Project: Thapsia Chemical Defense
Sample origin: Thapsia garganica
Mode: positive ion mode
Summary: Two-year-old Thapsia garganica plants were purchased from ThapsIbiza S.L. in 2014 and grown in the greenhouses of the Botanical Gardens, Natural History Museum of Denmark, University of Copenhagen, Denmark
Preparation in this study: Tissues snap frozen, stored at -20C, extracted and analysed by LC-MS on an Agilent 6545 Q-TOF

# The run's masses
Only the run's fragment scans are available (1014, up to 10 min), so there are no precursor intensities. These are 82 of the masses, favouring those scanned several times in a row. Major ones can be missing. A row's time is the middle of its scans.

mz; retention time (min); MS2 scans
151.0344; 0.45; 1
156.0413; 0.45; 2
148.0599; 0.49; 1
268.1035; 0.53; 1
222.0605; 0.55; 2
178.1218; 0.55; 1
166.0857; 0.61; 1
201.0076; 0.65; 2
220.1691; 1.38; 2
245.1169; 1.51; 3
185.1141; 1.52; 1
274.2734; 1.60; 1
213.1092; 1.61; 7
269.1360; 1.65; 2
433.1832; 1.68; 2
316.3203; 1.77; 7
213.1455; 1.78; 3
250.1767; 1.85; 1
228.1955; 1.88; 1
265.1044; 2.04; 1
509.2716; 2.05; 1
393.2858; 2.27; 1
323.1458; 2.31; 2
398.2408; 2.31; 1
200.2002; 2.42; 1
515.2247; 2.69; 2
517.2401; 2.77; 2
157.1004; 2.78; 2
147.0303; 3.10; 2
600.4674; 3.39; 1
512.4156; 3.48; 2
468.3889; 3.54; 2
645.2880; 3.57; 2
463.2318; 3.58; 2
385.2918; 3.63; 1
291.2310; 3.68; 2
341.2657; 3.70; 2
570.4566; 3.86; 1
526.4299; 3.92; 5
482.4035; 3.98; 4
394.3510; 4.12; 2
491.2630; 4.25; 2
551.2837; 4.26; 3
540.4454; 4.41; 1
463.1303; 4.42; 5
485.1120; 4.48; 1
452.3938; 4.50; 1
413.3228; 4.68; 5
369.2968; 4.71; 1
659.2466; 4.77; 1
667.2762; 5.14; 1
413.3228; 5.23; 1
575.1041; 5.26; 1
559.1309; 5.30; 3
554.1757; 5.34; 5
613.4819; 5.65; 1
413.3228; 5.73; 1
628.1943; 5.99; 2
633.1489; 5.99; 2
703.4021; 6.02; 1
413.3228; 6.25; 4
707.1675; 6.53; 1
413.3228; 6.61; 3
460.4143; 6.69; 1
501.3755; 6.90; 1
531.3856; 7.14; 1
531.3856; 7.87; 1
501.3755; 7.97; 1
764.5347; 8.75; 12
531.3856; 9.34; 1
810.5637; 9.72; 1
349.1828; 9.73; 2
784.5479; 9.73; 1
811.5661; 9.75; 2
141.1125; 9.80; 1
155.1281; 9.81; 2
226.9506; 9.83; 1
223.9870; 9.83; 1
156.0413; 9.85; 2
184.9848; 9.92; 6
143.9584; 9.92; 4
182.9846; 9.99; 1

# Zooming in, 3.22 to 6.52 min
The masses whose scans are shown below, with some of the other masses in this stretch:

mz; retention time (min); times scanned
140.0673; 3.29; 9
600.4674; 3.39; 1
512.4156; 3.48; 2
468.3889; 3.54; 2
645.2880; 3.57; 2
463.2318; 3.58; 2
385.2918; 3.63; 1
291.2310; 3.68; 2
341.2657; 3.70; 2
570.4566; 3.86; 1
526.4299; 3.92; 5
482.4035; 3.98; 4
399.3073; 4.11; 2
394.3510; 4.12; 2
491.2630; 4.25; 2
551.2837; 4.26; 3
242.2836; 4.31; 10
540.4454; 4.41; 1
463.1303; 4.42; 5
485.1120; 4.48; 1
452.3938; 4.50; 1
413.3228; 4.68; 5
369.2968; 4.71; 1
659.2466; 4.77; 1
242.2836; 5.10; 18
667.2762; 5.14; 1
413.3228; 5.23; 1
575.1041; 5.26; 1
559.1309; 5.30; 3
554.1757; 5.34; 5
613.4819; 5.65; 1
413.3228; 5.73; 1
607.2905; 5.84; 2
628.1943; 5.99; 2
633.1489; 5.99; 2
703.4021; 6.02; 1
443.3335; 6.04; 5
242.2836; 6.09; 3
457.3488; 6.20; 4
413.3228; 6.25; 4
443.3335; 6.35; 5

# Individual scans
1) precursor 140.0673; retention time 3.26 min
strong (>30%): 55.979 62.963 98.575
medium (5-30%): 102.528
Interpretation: Best ion formula, uncertain: C5H11NNaO2+. A better scan would help confirm this. Much of the strong signal is not assigned to this ion.

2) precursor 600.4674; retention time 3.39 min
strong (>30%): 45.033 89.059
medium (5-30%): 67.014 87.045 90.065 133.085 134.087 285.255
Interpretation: Polidocanol, CCCCCCCCCCCCOCCOCCOCCOCCOCCOCCOCCOCCOCCO or a close isomer (C30H62O10, [M+NH4]+).
Structure candidates for C30H62O10 [M+NH4]+, most likely first:
Polidocanol, CCCCCCCCCCCCOCCOCCOCCOCCOCCOCCOCCOCCOCCO, p=47%
none of these, p=53%
Peak assignments:
45.033 C2H5O+
87.045 C4H7O2+
89.059 C4H9O2+
133.085 C6H13O3+
285.255 C21H33+

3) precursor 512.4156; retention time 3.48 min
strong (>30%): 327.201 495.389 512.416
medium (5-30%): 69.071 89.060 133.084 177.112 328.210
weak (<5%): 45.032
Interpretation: Likely formula C26H54O8 ([M+NH4]+, ion C26H58NO8+). Class: Organooxygen compounds.
Structure candidates for C26H54O8 [M+NH4]+, most likely first:
Dodecylheptaglycol, CCCCCCCCCCCCOCCOCCOCCOCCOCCOCCOCCO, p=18%
CCCCCCCCCCC(C)OCCOCCOCCOCCOCCOCCOCCO (in silico), p=7%
CCCCCCCC(CCCC)OCCOCCOCCOCCOCCOCCOCCO, p=6%
none of these, p=69%
Peak assignments:
89.060 C4H9O2+
177.112 C8H17O4+
327.201 C14H31O8+
495.389 C26H55O8+
512.416 C26H58NO8+ (precursor)

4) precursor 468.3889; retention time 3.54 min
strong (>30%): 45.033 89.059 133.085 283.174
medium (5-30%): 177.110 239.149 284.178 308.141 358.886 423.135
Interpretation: Likely formula C24H50O7 ([M+NH4]+, ion C24H54NO7+). Class: Organooxygen compounds.
Structure candidates for C24H50O7 [M+NH4]+, most likely first:
Hexaethylene glycol monododecyl ether, CCCCCCCCCCCCOCCOCCOCCOCCOCCOCCO, p=14%
CCCCCCCCCCC(C)OCCOCCOCCOCCOCCOCCO (in silico), p=10%
CC(C)CC(C)CC(CC(C)C)OCCOCCOCCOCCOCCOCCO, p=5%
none of these, p=71%
Peak assignments:
45.033 C2H5O+
239.149 C10H23O6+
283.174 C12H27O7+

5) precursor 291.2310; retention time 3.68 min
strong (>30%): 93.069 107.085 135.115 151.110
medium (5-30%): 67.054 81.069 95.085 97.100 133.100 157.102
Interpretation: Likely formula C19H30O2 ([M+H]+, ion C19H31O2+).
Structure candidates for C19H30O2 [M+H]+, most likely first:
androst-5-en-3beta,17beta-diol, CC12CCC(O)CC1=CCC1C2CCC2(C)C(O)CCC12, p=14%
none of these, p=86%
Peak assignments:
67.054 C5H7+
81.069 C6H9+
93.069 C7H9+
95.085 C7H11+
97.100 C7H13+
107.085 C8H11+
133.100 C10H13+
157.102 C12H13+

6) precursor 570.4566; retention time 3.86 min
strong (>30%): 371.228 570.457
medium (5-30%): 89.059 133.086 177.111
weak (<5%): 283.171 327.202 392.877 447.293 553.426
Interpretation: Likely formula C29H60O9 ([M+NH4]+, ion C29H64NO9+).
Structure candidates for C29H60O9 [M+NH4]+, most likely first:
CCCCCCCCCCCC(C)OCCOCCOCCOCCOCCOCCOCCOCCO, p=23%
CCCCCCCCCCCCCOCCOCCOCCOCCOCCOCCOCCOCCO, p=6%
CCCCCCC(CCCCCC)OCCOCCOCCOCCOCCOCCOCCOCCO (in silico), p=3%
none of these, p=68%
Peak assignments:
89.059 C4H9O2+
133.086 C6H13O3+
177.111 C8H17O4+
327.202 C14H31O8+
371.228 C16H35O9+
553.426 C29H61O9+
570.457 C29H64NO9+ (precursor)

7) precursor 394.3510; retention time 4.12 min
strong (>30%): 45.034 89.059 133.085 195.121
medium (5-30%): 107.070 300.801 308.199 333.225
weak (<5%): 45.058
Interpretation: Likely formula C21H44O5 ([M+NH4]+, ion C21H48NO5+). Class: Organooxygen compounds.
Structure candidates for C21H44O5 [M+NH4]+, most likely first:
2-[2-[2-(2-tridecoxyethoxy)ethoxy]ethoxy]ethanol, CCCCCCCCCCCCCOCCOCCOCCOCCO, p=13%
2-[2-[2-(2-tridecan-7-yloxyethoxy)ethoxy]ethoxy]ethanol, CCCCCCC(CCCCCC)OCCOCCOCCOCCO, p=6%
CCCCCCCCCCCC(C)OCCOCCOCCOCCO (in silico), p=4%
none of these, p=77%
Peak assignments:
45.034 C2H5O+
107.070 C4H11O3+
195.121 C8H19O5+

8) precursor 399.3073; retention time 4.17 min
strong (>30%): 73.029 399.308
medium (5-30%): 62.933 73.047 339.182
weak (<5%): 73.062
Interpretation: Likely formula C21H44O5 ([M+Na]+, ion C21H44NaO5+). Class: Organooxygen compounds. This ion alone may not settle the call.
Peak assignments:
73.029 C3H5O2+
399.308 C21H44NaO5+ (precursor)

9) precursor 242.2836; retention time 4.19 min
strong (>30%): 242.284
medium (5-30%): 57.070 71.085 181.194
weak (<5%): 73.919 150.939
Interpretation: Composition C16H36N+; not identified further. Class: Organonitrogen compounds.
Peak assignments:
57.070 C4H9+
71.085 C5H11+
242.284 C16H36N+ (precursor)

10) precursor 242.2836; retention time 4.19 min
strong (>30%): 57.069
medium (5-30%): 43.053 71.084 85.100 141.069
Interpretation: Composition C16H36N+; not identified further. Class: Organonitrogen compounds.
Peak assignments:
43.053 C3H7+
57.069 C4H9+
71.084 C5H11+
85.100 C6H13+

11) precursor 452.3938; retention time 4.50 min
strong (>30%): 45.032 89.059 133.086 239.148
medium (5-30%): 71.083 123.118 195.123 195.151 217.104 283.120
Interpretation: Likely CCCCCCCCCCCCCCOCCOCCOCCOCCOCCO or a close isomer (C24H50O6, [M+NH4]+).
Peak assignments:
45.032 C2H5O+
195.123 C8H19O5+
239.148 C10H23O6+

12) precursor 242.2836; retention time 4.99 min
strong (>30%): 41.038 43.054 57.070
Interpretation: Composition C16H36N+; not identified further.
Peak assignments:
41.038 C3H5+
43.054 C3H7+
57.070 C4H9+

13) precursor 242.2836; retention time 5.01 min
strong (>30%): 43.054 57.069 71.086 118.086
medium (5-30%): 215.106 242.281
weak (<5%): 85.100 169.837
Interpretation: Composition C16H36N+; not identified further. Class: Organonitrogen compounds.
Peak assignments:
43.054 C3H7+
57.069 C4H9+
71.086 C5H11+
85.100 C6H13+
242.281 C16H36N+ (precursor)

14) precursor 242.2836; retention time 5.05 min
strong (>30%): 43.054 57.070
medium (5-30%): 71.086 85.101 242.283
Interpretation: Composition C16H36N+; not identified further. Class: Organonitrogen compounds.
Peak assignments:
43.054 C3H7+
57.070 C4H9+
71.086 C5H11+
85.101 C6H13+
242.283 C16H36N+ (precursor)

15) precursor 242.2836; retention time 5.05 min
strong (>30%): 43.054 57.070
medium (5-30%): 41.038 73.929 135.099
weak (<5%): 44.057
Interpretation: Composition C16H36N+; not identified further. Class: Organonitrogen compounds.
Peak assignments:
41.038 C3H5+
43.054 C3H7+
57.070 C4H9+

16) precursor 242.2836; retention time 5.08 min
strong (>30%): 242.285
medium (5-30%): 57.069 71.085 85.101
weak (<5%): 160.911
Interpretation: Composition C16H36N+; not identified further. Class: Organonitrogen compounds.
Peak assignments:
57.069 C4H9+
71.085 C5H11+
85.101 C6H13+
242.285 C16H36N+ (precursor)

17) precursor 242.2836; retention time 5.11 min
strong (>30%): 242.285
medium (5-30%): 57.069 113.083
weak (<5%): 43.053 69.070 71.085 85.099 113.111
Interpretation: Composition C16H36N+; not identified further. Class: Organonitrogen compounds.
Peak assignments:
43.053 C3H7+
57.069 C4H9+
69.070 C5H9+
71.085 C5H11+
242.285 C16H36N+ (precursor)

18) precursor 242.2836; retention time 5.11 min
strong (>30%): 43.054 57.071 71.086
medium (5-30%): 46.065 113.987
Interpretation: Composition C16H36N+; not identified further. Class: Organonitrogen compounds.
Peak assignments:
43.054 C3H7+
46.065 C2H8N+
57.071 C4H9+
71.086 C5H11+

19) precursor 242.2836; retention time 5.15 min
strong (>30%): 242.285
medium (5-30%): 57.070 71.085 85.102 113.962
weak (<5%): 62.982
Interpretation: Composition C16H36N+; not identified further. Class: Organonitrogen compounds.
Peak assignments:
57.070 C4H9+
71.085 C5H11+
85.102 C6H13+
242.285 C16H36N+ (precursor)

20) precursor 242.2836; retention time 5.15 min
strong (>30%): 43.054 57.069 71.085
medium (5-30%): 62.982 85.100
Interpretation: Composition C16H36N+; not identified further.
Peak assignments:
43.054 C3H7+
57.069 C4H9+
71.085 C5H11+
85.100 C6H13+

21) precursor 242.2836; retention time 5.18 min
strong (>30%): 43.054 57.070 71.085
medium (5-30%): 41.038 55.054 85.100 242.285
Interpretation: Composition C16H36N+; not identified further.
Peak assignments:
41.038 C3H5+
43.054 C3H7+
55.054 C4H7+
57.070 C4H9+
71.085 C5H11+
242.285 C16H36N+ (precursor)

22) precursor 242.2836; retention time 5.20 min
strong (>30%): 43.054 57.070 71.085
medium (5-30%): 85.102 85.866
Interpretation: Composition C16H36N+; not identified further. Class: Organonitrogen compounds.
Peak assignments:
43.054 C3H7+
57.070 C4H9+
71.085 C5H11+
85.102 C6H13+

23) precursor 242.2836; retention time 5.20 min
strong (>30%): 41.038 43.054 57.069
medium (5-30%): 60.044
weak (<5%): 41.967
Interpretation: Composition C16H36N+; not identified further. Class: Organonitrogen compounds.
Peak assignments:
41.038 C3H5+
43.054 C3H7+
57.069 C4H9+

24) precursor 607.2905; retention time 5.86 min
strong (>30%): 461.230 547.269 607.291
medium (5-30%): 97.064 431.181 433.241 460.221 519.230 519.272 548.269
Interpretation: Best ion formula, uncertain: C36H39N4O5+.
Peak assignments:
97.064 C6H9O+
460.221 C27H30N3O4+
519.272 C33H35N4O2+
547.269 C34H35N4O3+
607.291 C36H39N4O5+ (precursor)

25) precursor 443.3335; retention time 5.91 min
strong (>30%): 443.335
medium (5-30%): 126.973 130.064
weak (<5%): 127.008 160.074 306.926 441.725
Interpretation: Best ion formula, uncertain: C23H48NaO6+. A better scan would help confirm this.

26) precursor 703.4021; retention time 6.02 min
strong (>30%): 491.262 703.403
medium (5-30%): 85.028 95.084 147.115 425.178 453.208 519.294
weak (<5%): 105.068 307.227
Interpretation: Best ion formula, uncertain: C37H60NaO11+.
Peak assignments:
85.028 C4H5O2+
95.084 C7H11+
307.227 C19H31O3+
703.403 C37H60NaO11+ (precursor)

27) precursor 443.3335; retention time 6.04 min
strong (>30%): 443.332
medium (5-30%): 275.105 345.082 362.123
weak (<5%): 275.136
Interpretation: Best ion formula, uncertain: C23H48NaO6+. A better scan would help confirm this.

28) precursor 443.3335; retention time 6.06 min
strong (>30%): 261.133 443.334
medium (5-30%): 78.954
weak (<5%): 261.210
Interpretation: Best ion formula, uncertain: C23H48NaO6+. A better scan would help confirm this.

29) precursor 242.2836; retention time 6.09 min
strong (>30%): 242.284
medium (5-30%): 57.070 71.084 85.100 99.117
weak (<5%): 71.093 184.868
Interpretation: Composition C16H36N+; not identified further. Class: Organonitrogen compounds.
Peak assignments:
57.070 C4H9+
71.084 C5H11+
99.117 C7H15+
242.284 C16H36N+ (precursor)

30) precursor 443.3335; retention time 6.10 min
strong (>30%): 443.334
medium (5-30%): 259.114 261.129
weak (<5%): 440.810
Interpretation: Best ion formula, uncertain: C23H48NaO6+. Class: Organooxygen compounds.
Structure candidates for C23H48O6 [M+Na]+, most likely first:
CCCCCCCCC(CCCC)OCCOCCOCCOCCOCCO, p=14%
2-[2-[2-[2-(2-tridecoxyethoxy)ethoxy]ethoxy]ethoxy]ethanol, CCCCCCCCCCCCCOCCOCCOCCOCCOCCO, p=8%
CCCCCCCC(CCCCC)OCCOCCOCCOCCOCCO, p=6%
CC(C)CCCCCCCCCCOCCOCCOCCOCCOCCO, p=4%
CCCCCCCCCC(CCC)OCCOCCOCCOCCOCCO, p=4%
none of these, p=64%
Peak assignments:
259.114 C10H20NaO6+
261.129 C10H22NaO6+
443.334 C23H48NaO6+ (precursor)

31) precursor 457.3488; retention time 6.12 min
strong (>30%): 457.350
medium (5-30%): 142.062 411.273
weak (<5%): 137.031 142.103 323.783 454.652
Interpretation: Best ion formula, uncertain: C24H50NaO6+. A better scan would help confirm this.

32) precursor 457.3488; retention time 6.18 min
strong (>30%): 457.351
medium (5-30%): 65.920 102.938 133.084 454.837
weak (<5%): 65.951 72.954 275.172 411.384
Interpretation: Best ion formula, uncertain: C24H50NaO6+. A better scan would help confirm this.

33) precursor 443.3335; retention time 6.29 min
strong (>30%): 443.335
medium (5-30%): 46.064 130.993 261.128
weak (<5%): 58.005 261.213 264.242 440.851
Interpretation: Best ion formula, uncertain: C23H48NaO6+. A better scan would help confirm this.

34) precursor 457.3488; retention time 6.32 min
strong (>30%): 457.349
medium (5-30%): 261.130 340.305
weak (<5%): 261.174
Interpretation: Best ion formula, uncertain: C24H50NaO6+. A better scan would help confirm this.
Structure candidates for C24H50O6 [M+Na]+, most likely first:
CCCCCCCCCCCCCCOCCOCCOCCOCCOCCO, p=17%
none of these, p=83%
Peak assignments:
261.130 C10H22NaO6+
457.349 C24H50NaO6+ (precursor)

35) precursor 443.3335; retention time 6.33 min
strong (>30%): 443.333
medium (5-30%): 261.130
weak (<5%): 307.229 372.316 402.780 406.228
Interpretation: Best ion formula, uncertain: C23H48NaO6+. A better scan would help confirm this.
Structure candidates for C23H48O6 [M+Na]+, most likely first:
2-[2-[2-[2-(2-tridecoxyethoxy)ethoxy]ethoxy]ethoxy]ethanol, CCCCCCCCCCCCCOCCOCCOCCOCCOCCO, p=21%
CC(C)CCCCCCCCCCOCCOCCOCCOCCOCCO, p=4%
CC(C)CC(C)CCCC(C)CCOCCOCCOCCOCCOCCO, p=3%
none of these, p=72%
Peak assignments:
261.130 C10H22NaO6+
443.333 C23H48NaO6+ (precursor)

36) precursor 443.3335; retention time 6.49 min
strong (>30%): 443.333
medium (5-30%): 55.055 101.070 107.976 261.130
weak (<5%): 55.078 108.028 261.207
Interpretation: Best ion formula, uncertain: C23H48NaO6+. A better scan would help confirm this.

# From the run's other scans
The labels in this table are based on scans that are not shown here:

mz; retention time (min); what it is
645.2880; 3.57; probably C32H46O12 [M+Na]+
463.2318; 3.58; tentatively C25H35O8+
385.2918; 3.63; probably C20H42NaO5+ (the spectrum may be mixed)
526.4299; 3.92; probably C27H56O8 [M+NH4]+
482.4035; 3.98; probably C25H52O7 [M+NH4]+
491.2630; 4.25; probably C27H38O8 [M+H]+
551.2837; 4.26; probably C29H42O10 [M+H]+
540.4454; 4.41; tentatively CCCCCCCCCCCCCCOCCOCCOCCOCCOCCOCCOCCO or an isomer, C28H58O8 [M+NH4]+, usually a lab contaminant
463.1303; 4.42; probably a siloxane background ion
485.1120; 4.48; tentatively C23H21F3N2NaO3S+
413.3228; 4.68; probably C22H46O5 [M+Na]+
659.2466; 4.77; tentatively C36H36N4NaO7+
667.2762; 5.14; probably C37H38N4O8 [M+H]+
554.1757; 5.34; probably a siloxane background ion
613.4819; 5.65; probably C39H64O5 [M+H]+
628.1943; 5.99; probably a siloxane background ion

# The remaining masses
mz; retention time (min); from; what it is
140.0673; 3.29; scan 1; tentatively C5H11NNaO2+ (the spectrum may be mixed)
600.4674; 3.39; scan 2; Polidocanol or an isomer, C30H62O10 [M+NH4]+, usually a lab contaminant
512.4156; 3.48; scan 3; probably C26H54O8 [M+NH4]+
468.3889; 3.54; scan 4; probably C24H50O7 [M+NH4]+
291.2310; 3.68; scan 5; probably C19H30O2 [M+H]+
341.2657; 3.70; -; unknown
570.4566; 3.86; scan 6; probably C29H60O9 [M+NH4]+
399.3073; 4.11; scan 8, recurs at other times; probably C21H44O5 [M+Na]+ (perhaps background, or a peak's tail)
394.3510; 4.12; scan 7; probably C21H44O5 [M+NH4]+
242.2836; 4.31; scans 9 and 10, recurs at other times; C16H36N+ (perhaps background, or a peak's tail)
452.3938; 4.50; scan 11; likely CCCCCCCCCCCCCCOCCOCCOCCOCCOCCO or an isomer, C24H50O6 [M+NH4]+, usually a lab contaminant
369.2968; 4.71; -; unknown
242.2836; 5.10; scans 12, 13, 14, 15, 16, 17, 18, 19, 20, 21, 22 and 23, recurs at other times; C16H36N+ (perhaps background, or a peak's tail)
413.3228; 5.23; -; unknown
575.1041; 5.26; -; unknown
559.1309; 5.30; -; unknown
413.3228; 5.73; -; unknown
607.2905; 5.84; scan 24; tentatively C36H39N4O5+
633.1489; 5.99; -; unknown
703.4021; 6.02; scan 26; tentatively C37H60NaO11+
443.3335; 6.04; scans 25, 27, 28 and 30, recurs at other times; tentatively C23H48NaO6+ (perhaps background, or a peak's tail)
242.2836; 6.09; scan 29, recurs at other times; C16H36N+ (perhaps background, or a peak's tail)
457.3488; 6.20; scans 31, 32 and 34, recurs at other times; tentatively C24H50NaO6+ (perhaps background, or a peak's tail)
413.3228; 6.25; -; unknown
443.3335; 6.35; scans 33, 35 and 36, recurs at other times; tentatively C23H48NaO6+ (perhaps background, or a peak's tail)